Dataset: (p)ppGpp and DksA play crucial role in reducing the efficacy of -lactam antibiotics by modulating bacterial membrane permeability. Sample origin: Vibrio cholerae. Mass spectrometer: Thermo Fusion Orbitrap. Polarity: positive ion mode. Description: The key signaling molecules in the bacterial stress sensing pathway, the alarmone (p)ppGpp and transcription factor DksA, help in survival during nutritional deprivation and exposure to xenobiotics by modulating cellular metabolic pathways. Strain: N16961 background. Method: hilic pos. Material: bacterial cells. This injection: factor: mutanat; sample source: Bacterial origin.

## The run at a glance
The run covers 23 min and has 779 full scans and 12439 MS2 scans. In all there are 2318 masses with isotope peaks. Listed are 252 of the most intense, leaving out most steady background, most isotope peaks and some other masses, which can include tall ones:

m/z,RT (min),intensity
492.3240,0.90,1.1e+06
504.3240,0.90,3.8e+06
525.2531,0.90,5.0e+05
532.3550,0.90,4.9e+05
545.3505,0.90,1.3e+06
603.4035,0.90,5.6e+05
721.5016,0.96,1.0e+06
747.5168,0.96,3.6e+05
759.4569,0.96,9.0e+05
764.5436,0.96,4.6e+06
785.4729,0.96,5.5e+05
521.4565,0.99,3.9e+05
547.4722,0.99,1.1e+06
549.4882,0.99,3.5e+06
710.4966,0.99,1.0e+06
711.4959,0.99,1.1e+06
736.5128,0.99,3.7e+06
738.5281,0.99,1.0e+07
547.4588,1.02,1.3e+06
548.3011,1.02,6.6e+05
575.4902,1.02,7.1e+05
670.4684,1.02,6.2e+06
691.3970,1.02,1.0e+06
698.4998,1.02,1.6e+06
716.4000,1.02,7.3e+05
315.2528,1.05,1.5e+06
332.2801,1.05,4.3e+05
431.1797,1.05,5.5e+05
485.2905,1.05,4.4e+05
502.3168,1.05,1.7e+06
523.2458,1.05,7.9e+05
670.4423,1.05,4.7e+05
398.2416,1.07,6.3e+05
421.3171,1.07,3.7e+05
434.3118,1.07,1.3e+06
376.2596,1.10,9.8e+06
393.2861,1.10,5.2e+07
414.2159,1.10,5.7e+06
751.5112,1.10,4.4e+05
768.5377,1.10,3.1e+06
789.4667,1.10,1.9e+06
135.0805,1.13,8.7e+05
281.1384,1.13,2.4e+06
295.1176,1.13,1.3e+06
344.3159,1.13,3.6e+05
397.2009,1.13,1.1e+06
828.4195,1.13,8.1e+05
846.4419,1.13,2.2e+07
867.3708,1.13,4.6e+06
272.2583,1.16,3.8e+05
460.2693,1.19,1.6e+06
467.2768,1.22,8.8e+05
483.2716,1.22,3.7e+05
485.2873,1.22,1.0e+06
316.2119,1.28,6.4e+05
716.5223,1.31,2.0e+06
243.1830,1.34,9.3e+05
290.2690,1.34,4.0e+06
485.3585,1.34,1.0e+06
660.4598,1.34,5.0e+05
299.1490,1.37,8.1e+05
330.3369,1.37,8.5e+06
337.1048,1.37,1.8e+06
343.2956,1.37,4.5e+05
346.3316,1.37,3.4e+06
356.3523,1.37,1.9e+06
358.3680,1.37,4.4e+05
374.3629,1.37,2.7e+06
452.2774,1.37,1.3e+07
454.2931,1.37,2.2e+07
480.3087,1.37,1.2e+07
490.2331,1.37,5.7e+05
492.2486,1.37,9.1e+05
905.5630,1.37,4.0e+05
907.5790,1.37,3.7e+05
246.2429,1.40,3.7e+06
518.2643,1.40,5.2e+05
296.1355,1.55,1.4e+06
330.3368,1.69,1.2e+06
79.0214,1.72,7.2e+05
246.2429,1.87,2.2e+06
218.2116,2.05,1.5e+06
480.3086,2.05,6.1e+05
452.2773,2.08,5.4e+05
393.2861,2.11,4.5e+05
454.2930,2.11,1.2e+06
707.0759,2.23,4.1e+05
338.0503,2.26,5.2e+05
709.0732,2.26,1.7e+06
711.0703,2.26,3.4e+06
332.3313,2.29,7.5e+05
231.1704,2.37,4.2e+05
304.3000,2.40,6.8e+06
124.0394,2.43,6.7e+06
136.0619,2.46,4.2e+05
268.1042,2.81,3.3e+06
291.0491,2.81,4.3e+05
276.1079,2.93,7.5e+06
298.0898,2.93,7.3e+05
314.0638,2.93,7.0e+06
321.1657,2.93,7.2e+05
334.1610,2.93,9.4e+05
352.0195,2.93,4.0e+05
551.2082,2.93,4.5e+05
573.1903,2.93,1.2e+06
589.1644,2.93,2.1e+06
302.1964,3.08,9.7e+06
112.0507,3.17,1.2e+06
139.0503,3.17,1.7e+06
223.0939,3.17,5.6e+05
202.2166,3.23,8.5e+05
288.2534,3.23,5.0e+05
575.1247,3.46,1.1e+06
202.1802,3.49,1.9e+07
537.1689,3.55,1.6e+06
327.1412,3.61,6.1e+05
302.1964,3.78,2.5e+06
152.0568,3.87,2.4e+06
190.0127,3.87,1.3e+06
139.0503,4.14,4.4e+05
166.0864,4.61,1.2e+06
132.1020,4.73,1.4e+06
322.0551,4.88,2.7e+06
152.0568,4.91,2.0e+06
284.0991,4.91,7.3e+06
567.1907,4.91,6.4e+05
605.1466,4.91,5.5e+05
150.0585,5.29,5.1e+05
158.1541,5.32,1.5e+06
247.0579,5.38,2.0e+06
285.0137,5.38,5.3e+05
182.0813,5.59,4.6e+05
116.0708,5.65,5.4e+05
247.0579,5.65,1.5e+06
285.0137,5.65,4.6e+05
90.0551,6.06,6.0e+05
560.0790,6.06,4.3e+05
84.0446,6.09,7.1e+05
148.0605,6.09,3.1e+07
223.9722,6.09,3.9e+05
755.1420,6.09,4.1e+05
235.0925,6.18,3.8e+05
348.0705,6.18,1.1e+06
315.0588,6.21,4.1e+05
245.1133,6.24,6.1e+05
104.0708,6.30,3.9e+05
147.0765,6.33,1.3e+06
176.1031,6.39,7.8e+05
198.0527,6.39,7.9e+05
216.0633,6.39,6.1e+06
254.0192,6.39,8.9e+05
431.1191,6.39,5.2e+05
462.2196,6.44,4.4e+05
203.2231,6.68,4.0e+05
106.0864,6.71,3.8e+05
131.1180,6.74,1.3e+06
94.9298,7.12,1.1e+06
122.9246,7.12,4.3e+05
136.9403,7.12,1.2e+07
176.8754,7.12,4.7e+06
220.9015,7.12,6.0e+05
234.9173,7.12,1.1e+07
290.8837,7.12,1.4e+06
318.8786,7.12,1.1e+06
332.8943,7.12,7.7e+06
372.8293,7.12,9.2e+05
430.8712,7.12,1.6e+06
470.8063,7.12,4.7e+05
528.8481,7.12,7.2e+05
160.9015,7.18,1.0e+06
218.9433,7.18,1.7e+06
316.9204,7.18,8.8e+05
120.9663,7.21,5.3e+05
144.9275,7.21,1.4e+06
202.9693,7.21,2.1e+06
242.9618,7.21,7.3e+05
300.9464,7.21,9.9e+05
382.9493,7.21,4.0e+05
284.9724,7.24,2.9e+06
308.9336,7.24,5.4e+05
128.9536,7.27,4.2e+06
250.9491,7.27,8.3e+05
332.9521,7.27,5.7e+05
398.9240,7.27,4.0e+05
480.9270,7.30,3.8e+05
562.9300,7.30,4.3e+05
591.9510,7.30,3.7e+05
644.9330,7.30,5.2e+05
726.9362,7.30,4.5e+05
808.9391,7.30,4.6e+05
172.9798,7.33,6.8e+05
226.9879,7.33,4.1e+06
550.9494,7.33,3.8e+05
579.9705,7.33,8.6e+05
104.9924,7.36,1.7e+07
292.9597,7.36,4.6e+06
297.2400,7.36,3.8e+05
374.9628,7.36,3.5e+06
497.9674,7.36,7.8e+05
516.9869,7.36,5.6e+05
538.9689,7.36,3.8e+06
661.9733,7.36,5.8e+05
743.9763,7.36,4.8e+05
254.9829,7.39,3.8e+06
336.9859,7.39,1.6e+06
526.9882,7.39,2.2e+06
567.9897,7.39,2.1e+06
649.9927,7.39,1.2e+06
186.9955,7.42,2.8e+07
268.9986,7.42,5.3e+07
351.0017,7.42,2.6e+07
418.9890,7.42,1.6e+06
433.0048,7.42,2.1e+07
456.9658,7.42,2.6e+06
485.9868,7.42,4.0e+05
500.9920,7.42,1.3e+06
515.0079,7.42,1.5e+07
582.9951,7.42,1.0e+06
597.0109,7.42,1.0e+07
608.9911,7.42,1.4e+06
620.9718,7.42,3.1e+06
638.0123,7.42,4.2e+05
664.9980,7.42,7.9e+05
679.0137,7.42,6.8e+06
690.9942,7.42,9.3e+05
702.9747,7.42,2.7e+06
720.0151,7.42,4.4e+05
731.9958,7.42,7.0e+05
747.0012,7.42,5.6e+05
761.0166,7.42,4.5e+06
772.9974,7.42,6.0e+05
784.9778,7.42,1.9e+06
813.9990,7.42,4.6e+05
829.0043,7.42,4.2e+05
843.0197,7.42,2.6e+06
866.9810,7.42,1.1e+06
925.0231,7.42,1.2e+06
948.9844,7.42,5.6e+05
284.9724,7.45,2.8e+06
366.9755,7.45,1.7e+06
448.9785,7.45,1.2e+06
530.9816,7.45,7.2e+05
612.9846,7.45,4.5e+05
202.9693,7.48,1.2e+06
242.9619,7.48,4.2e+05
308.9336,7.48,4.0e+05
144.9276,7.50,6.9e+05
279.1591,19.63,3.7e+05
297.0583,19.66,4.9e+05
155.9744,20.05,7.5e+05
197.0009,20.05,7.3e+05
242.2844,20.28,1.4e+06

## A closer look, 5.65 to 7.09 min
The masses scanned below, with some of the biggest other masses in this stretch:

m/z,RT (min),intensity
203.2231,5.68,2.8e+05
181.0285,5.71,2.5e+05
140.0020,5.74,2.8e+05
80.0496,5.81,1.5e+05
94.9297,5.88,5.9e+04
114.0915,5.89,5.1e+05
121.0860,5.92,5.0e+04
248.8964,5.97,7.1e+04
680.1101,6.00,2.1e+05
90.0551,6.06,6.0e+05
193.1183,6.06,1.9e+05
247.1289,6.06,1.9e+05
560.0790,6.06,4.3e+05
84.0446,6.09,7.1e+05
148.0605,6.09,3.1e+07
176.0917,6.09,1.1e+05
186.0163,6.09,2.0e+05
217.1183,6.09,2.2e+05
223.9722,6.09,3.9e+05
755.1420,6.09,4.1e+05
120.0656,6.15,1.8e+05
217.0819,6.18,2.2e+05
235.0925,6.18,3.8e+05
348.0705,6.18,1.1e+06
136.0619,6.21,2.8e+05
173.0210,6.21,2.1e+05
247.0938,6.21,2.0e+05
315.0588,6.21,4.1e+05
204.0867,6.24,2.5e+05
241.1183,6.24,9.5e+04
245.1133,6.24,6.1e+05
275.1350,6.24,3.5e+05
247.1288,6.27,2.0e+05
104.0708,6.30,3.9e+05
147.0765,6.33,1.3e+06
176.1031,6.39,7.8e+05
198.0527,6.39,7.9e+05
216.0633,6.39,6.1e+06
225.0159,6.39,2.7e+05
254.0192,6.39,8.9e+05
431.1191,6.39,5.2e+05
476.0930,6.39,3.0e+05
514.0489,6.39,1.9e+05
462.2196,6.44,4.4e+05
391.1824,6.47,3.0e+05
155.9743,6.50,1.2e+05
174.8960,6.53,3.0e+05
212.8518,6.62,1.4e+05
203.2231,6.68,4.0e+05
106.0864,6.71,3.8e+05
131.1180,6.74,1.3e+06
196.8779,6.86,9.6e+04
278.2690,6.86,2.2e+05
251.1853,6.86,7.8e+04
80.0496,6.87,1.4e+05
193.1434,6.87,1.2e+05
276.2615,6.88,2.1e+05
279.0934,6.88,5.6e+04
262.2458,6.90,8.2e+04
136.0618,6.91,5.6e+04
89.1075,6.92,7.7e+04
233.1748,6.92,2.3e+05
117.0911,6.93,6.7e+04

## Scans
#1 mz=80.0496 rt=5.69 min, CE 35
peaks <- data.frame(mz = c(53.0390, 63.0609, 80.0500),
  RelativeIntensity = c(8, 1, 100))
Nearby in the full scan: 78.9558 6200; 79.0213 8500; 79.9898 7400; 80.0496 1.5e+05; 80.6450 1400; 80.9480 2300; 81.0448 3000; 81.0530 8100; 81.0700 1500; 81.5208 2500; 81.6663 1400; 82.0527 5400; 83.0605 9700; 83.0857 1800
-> Composition C5H6N+; not identified further. (p = 0.99).
Peaks: 53.0390 C4H5+ (loss of HCN); 80.0500 C5H6N+ (precursor)

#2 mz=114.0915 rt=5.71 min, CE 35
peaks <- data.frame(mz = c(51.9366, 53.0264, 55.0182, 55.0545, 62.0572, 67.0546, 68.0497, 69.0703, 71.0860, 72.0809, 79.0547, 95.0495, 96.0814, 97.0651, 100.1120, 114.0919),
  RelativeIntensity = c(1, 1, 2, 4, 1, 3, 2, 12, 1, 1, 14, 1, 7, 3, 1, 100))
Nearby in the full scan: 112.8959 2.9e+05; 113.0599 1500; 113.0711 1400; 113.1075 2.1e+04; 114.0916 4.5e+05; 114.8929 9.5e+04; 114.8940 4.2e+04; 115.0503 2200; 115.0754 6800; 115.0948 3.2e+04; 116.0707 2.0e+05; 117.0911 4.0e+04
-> Composition C6H12NO+; not identified further. (p = 1.00).
Peaks: 55.0182 C3H3O+ (loss of C3H9N); 55.0545 C4H7+ (loss of C2H5NO); 67.0546 C5H7+ (loss of CH5NO); 68.0497 C4H6N+ (loss of C2H6O); 69.0703 C5H9+ (loss of CH3NO); 71.0860 C5H11+ (loss of HNCO); 72.0809 C4H10N+ (loss of C2H2O); 79.0547 C6H7+ (loss of H2O + NH3); 96.0814 C6H10N+ (loss of H2O); 97.0651 C6H9O+ (loss of NH3); 114.0919 C6H12NO+ (precursor)

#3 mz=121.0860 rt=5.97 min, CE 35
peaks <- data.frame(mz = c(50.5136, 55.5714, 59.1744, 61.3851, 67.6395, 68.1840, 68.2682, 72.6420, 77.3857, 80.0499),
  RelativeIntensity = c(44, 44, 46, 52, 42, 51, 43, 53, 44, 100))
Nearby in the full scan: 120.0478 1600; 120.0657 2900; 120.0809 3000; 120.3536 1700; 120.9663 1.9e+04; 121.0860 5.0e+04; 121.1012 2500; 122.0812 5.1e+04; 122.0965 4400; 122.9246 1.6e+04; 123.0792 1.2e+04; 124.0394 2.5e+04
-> Best ion formula, uncertain: C5H13O3+. A better scan would help confirm this. Much of the strong signal is not assigned to this ion.

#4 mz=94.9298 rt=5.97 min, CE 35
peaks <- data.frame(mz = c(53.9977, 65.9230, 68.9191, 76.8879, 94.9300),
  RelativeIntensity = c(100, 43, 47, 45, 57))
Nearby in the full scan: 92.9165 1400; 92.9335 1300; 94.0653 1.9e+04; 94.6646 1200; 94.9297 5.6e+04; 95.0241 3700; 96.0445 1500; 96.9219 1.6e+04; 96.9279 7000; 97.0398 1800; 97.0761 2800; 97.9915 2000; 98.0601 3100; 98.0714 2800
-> Reads as inorganic or metal-containing ion. (p = 0.65)

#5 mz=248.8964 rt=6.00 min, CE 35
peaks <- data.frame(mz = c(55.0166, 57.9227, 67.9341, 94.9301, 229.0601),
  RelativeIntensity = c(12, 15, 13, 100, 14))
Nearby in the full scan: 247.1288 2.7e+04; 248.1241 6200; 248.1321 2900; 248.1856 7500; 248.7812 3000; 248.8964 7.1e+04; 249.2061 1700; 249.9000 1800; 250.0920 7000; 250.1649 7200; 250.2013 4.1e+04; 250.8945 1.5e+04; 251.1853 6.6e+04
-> Reads as inorganic or metal-containing ion. (p = 0.65)

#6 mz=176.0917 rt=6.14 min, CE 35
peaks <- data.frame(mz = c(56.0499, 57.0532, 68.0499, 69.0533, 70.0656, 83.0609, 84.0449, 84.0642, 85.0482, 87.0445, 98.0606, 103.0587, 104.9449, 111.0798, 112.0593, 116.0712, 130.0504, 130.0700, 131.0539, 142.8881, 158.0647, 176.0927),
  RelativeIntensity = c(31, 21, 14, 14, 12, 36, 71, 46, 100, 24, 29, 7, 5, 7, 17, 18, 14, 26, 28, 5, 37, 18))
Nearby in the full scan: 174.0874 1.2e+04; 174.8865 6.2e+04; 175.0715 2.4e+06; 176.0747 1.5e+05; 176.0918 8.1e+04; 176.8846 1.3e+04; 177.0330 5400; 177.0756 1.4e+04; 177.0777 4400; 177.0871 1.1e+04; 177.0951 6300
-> Best ion formula, uncertain: C7H14NO4+. The spectrum may be mixed.

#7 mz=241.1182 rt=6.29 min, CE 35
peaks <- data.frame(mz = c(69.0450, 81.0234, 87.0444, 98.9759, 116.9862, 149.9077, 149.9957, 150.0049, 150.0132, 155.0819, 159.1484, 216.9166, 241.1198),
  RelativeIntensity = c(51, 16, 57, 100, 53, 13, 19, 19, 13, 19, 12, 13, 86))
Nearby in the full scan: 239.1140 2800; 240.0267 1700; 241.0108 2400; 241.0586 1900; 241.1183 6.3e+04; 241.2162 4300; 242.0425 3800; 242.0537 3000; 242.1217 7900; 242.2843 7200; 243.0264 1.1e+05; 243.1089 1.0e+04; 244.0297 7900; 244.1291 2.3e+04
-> No annotation.

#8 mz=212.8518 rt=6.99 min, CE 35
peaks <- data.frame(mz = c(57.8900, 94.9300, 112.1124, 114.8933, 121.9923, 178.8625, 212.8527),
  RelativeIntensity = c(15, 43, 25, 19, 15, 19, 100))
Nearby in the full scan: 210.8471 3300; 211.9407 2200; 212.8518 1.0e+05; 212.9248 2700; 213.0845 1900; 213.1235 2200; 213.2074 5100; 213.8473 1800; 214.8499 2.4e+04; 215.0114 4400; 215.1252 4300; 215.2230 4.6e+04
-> Reads as inorganic or metal-containing ion. (p = 0.80)

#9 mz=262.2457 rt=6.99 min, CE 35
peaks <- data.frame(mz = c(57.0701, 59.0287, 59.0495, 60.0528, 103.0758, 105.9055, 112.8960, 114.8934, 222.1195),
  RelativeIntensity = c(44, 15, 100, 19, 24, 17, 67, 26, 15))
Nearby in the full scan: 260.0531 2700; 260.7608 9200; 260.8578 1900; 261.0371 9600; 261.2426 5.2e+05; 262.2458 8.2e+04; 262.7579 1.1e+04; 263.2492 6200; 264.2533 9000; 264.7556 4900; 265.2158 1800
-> [M+H]+ of C15H32O3; a weak lead is 1-[2-(2-methoxyethoxy)ethoxy]decane, CCCCCCCCCCOCCOCCOC or something close to it. What was isolated is the M+1 isotope of that ion. (p = 0.50)

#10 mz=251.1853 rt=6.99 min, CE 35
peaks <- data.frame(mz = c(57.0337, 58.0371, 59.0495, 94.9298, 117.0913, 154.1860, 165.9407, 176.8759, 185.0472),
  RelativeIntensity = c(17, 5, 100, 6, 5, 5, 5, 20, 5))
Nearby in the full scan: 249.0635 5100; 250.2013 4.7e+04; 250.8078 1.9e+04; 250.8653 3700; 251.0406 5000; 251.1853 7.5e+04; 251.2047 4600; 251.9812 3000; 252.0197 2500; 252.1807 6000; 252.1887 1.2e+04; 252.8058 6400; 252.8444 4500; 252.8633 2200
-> Tentatively Tetrapropylene glycol, CC(O)COC(C)COC(C)COC(C)CO (C12H26O5, [M+H]+). (p = 0.53). Class: Organooxygen compounds.
Peaks: 57.0337 C3H5O+; 59.0495 C3H7O+; 117.0913 C6H13O2+
Structure candidates for C12H26O5 [M+H]+, most likely first: 0.53 Tetrapropylene glycol, CC(O)COC(C)COC(C)COC(C)CO; 0.06 CC(O)COC(C)COCC(C)OCC(C)O; 0.05 1-[2-[2-(2-hydroxypropoxy)propoxy]propoxy]propan-2-ol, CC(O)COCC(C)OCC(C)OCC(C)O; 0.05 CC(O)COCC(C)OC(C)COCC(C)O; 0.05 3-[3-[3-(3-hydroxypropoxy)propoxy]propoxy]propan-1-ol, OCCCOCCCOCCCOCCCO; 0.26 not listed

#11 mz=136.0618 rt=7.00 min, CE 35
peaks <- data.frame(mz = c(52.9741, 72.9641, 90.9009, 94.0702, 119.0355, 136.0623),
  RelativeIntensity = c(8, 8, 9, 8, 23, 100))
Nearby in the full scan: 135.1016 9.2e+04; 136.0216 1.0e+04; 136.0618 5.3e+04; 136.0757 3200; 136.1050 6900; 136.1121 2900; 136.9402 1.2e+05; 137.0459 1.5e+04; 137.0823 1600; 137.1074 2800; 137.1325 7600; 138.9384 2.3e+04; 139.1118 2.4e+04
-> Composition C5H6N5+; not identified further.

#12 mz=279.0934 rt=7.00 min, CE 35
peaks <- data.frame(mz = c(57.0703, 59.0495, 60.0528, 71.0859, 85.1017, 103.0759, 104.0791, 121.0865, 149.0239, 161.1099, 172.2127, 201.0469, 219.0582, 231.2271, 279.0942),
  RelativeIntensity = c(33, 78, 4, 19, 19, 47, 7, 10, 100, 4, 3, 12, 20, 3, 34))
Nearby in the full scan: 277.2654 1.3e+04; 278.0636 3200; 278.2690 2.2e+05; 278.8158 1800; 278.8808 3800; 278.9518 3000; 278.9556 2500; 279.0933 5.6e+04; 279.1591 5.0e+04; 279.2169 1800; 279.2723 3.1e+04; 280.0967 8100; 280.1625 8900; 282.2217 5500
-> Best ion formula, uncertain: C18H16OP+. The spectrum may be mixed.

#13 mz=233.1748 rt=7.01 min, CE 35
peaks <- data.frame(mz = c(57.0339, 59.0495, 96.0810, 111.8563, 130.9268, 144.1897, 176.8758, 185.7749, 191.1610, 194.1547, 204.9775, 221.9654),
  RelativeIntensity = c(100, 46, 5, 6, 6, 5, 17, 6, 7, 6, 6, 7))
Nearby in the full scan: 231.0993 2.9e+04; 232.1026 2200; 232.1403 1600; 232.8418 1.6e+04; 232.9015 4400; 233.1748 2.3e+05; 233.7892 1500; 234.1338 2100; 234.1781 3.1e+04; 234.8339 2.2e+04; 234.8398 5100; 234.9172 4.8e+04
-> Composition C12H25O4+; not identified further. A better scan would help confirm this. (p = 0.91).
Peaks: 57.0339 C3H5O+; 59.0495 C3H7O+
Structure candidates for C12H24O4 [M+H]+, most likely first: 0.04 3-[3-(3-prop-2-enoxypropoxy)propoxy]propan-1-ol, C=CCOCCCOCCCOCCCO; 0.04 CC=COCC(C)OCC(C)OCC(C)O; 0.03 CC=COC(C)COCC(C)OCC(C)O (in silico); 0.89 not listed

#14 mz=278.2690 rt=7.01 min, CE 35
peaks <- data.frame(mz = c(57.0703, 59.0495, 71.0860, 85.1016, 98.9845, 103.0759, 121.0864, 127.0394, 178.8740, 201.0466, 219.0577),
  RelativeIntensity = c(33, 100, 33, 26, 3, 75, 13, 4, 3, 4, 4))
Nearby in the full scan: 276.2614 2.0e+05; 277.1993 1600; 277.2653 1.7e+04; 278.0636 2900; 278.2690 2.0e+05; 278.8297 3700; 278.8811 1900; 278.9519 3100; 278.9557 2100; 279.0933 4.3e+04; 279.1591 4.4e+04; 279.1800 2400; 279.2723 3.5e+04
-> [M+NH4]+ of C15H32O3; a weak lead is 1-[2-(2-methoxyethoxy)ethoxy]decane, CCCCCCCCCCOCCOCCOC or something close to it. (p = 0.52).
Peaks: 57.0703 C4H9+; 59.0495 C3H7O+; 71.0860 C5H11+; 85.1016 C6H13+; 103.0759 C5H11O2+; 121.0864 C5H13O3+

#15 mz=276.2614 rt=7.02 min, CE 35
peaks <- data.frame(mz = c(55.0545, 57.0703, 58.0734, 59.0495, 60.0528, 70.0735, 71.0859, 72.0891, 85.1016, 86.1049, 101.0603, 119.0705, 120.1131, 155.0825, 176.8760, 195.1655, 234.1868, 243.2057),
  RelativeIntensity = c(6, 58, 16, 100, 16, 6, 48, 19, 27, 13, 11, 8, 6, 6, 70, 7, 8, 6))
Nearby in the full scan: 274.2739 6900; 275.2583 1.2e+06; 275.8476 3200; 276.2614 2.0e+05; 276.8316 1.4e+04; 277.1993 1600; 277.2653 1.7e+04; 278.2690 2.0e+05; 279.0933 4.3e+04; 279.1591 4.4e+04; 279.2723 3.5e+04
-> Ion C16H35O3+, likely [M+H]+ of C16H34O3; structure open. What was isolated is the M+1 isotope of that ion. (p = 0.90)

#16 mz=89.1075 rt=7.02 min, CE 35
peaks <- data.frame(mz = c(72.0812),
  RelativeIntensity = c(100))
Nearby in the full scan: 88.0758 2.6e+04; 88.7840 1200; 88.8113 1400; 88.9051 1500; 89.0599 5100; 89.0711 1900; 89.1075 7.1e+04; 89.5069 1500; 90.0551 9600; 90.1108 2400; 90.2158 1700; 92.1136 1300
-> Ion C4H13N2+, likely [M+H]+ of C4H12N2; structure open. (p = 0.88).
Peaks: 72.0812 C4H10N+ (loss of NH3)
Structure candidates for C4H12N2 [M+H]+, most likely first: 0.08 Putrescine, NCCCCN; 0.04 N-Ethylethylenediamine, CCNCCN; 0.04 1,1-Dimethylethylenediamine, CN(C)CCN; 0.03 3-aminopropyl(methanidyl)azanium, [CH2-][NH2+]CCCN; 0.81 not listed

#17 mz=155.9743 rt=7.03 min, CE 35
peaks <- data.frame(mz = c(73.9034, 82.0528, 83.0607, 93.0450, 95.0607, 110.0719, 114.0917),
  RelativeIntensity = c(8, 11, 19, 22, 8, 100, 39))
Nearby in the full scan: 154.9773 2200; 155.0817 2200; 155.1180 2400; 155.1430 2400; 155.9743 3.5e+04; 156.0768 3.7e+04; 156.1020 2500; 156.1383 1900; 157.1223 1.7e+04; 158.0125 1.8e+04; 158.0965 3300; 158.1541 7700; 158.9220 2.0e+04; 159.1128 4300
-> No confident match or formula. The spectrum may be mixed.

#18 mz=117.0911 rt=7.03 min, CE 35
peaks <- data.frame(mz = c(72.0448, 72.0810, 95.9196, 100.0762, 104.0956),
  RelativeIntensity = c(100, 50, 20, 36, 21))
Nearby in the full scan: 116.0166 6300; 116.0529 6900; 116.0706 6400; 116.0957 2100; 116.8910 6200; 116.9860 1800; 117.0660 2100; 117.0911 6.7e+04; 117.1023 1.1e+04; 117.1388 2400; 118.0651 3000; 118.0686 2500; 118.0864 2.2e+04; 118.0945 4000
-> Ion C6H13O2+, likely [M+H]+ of C6H12O2; structure open. Much of the strong signal is not assigned to this ion.

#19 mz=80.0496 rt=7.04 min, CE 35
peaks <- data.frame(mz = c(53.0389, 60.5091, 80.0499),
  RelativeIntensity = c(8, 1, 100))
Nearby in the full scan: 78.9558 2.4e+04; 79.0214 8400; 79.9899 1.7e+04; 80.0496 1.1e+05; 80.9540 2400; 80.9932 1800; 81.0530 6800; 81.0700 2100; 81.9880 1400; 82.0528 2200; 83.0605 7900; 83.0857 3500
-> Composition C5H6N+; not identified further. A better scan would help confirm this. (p = 0.98).
Peaks: 53.0389 C4H5+ (loss of HCN); 80.0499 C5H6N+ (precursor)

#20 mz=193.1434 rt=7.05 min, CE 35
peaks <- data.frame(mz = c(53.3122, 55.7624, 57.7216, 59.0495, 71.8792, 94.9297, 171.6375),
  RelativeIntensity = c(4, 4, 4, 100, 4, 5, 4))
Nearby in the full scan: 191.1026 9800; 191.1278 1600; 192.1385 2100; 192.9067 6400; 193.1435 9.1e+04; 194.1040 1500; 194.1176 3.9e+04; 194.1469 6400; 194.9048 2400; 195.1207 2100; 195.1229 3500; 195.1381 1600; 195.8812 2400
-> Composition C9H21O4+; not identified further. (p = 0.96).
Peaks: 59.0495 C3H7O+

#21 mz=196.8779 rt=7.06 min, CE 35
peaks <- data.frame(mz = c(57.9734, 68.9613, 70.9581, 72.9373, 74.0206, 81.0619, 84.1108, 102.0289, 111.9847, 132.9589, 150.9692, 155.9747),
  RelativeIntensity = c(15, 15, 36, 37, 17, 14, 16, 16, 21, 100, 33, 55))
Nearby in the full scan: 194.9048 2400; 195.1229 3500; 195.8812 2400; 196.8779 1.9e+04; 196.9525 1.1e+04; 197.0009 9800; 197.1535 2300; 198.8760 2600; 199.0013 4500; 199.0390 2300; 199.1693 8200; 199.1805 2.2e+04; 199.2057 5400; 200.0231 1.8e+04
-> Reads as inorganic or metal-containing ion. (p = 0.80) The spectrum may be mixed.

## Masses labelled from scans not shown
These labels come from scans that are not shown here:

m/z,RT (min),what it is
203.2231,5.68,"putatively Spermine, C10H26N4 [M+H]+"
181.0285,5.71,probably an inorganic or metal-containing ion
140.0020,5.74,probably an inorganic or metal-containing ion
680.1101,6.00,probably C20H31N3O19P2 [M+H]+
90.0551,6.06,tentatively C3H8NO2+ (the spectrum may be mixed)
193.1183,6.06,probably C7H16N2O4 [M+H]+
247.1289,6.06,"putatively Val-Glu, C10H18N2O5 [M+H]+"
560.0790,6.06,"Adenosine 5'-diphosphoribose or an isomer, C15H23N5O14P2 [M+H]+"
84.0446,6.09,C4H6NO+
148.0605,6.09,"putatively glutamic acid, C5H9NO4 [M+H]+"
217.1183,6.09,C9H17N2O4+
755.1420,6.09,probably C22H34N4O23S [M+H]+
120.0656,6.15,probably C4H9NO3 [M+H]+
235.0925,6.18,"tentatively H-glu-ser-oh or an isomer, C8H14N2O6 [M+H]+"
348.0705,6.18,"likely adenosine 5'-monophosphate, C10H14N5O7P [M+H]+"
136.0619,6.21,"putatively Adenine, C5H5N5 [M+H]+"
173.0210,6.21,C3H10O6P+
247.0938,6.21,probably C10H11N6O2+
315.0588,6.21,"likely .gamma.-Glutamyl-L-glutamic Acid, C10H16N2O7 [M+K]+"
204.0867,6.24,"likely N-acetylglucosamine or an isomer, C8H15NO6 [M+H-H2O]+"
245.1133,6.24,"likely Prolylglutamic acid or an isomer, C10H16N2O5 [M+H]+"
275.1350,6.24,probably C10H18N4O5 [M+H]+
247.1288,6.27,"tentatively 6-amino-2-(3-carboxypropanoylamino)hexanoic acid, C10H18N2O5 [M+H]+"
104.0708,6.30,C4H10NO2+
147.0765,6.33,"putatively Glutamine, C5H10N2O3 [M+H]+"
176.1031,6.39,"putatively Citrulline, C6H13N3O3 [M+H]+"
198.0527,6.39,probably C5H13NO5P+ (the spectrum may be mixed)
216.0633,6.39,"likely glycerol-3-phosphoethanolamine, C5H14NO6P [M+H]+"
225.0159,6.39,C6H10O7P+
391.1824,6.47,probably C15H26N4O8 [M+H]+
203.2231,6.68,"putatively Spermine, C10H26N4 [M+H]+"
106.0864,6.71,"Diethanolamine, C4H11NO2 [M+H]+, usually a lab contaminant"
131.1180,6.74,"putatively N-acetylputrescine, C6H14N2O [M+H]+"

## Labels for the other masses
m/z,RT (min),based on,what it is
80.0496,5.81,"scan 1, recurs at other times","C5H6N+ (perhaps background, or a peak's tail)"
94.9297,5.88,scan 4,probably an inorganic or metal-containing ion
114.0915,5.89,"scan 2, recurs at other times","C6H12NO+ (perhaps background, or a peak's tail)"
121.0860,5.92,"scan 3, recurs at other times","tentatively C5H13O3+ (the spectrum may be mixed) (perhaps background, or a peak's tail)"
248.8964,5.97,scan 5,probably an inorganic or metal-containing ion
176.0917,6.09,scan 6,tentatively C7H14NO4+ (the spectrum may be mixed)
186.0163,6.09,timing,probably [M+K]+ of the molecule that gives 148.0605 (putatively glutamic acid)
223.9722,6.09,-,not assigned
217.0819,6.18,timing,probably [M+H-H2O]+ of the molecule that gives 235.0925 (tentatively H-glu-ser-oh or an isomer)
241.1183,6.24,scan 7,not assigned
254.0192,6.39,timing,probably [M+K]+ of the molecule that gives 216.0633 (likely glycerol-3-phosphoethanolamine)
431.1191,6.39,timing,probably [2M+H]+ of the molecule that gives 216.0633 (likely glycerol-3-phosphoethanolamine)
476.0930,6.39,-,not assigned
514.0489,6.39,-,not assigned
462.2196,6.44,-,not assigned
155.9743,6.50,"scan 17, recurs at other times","not assigned (perhaps background, or a peak's tail)"
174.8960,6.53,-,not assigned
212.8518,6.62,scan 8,probably an inorganic or metal-containing ion
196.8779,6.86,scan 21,probably an inorganic or metal-containing ion
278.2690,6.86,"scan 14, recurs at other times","tentatively 1-[2-(2-methoxyethoxy)ethoxy]decane or an isomer, C15H32O3 [M+NH4]+, usually a lab contaminant (perhaps background, or a peak's tail)"
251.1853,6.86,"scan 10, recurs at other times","tentatively Tetrapropylene glycol, C12H26O5 [M+H]+, usually a lab contaminant (perhaps background, or a peak's tail)"
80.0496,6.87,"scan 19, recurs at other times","probably C5H6N+ (perhaps background, or a peak's tail)"
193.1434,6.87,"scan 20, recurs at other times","C9H21O4+ (perhaps background, or a peak's tail)"
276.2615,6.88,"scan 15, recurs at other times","perhaps an isotope peak of C16H35O3+ (perhaps background, or a peak's tail)"
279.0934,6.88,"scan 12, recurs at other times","tentatively C18H16OP+ (the spectrum may be mixed) (perhaps background, or a peak's tail)"
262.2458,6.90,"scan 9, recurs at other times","perhaps an isotope peak of C15H33O3+ (perhaps background, or a peak's tail)"
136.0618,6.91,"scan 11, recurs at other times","probably C5H6N5+ (perhaps background, or a peak's tail)"
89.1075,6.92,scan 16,probably C4H12N2 [M+H]+
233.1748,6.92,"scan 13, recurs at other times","probably C12H25O4+ (perhaps background, or a peak's tail)"
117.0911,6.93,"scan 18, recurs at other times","probably C6H12O2 [M+H]+ (the spectrum may be mixed) (perhaps background, or a peak's tail)"

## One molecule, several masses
- At 6.09 min, 2 masses probably come from one molecule, putatively glutamic acid (C5H9NO4): 148.0605 [M+H]+ and 186.0163 [M+K]+.
- At 6.18 min, 2 masses probably come from one molecule, tentatively H-glu-ser-oh or an isomer (C8H14N2O6): 235.0925 [M+H]+ and 217.0819 [M+H-H2O]+.
- At 6.39 min, 3 masses probably come from one molecule, likely glycerol-3-phosphoethanolamine (C5H14NO6P): 216.0633 [M+H]+, 254.0192 [M+K]+ and 431.1191 [2M+H]+.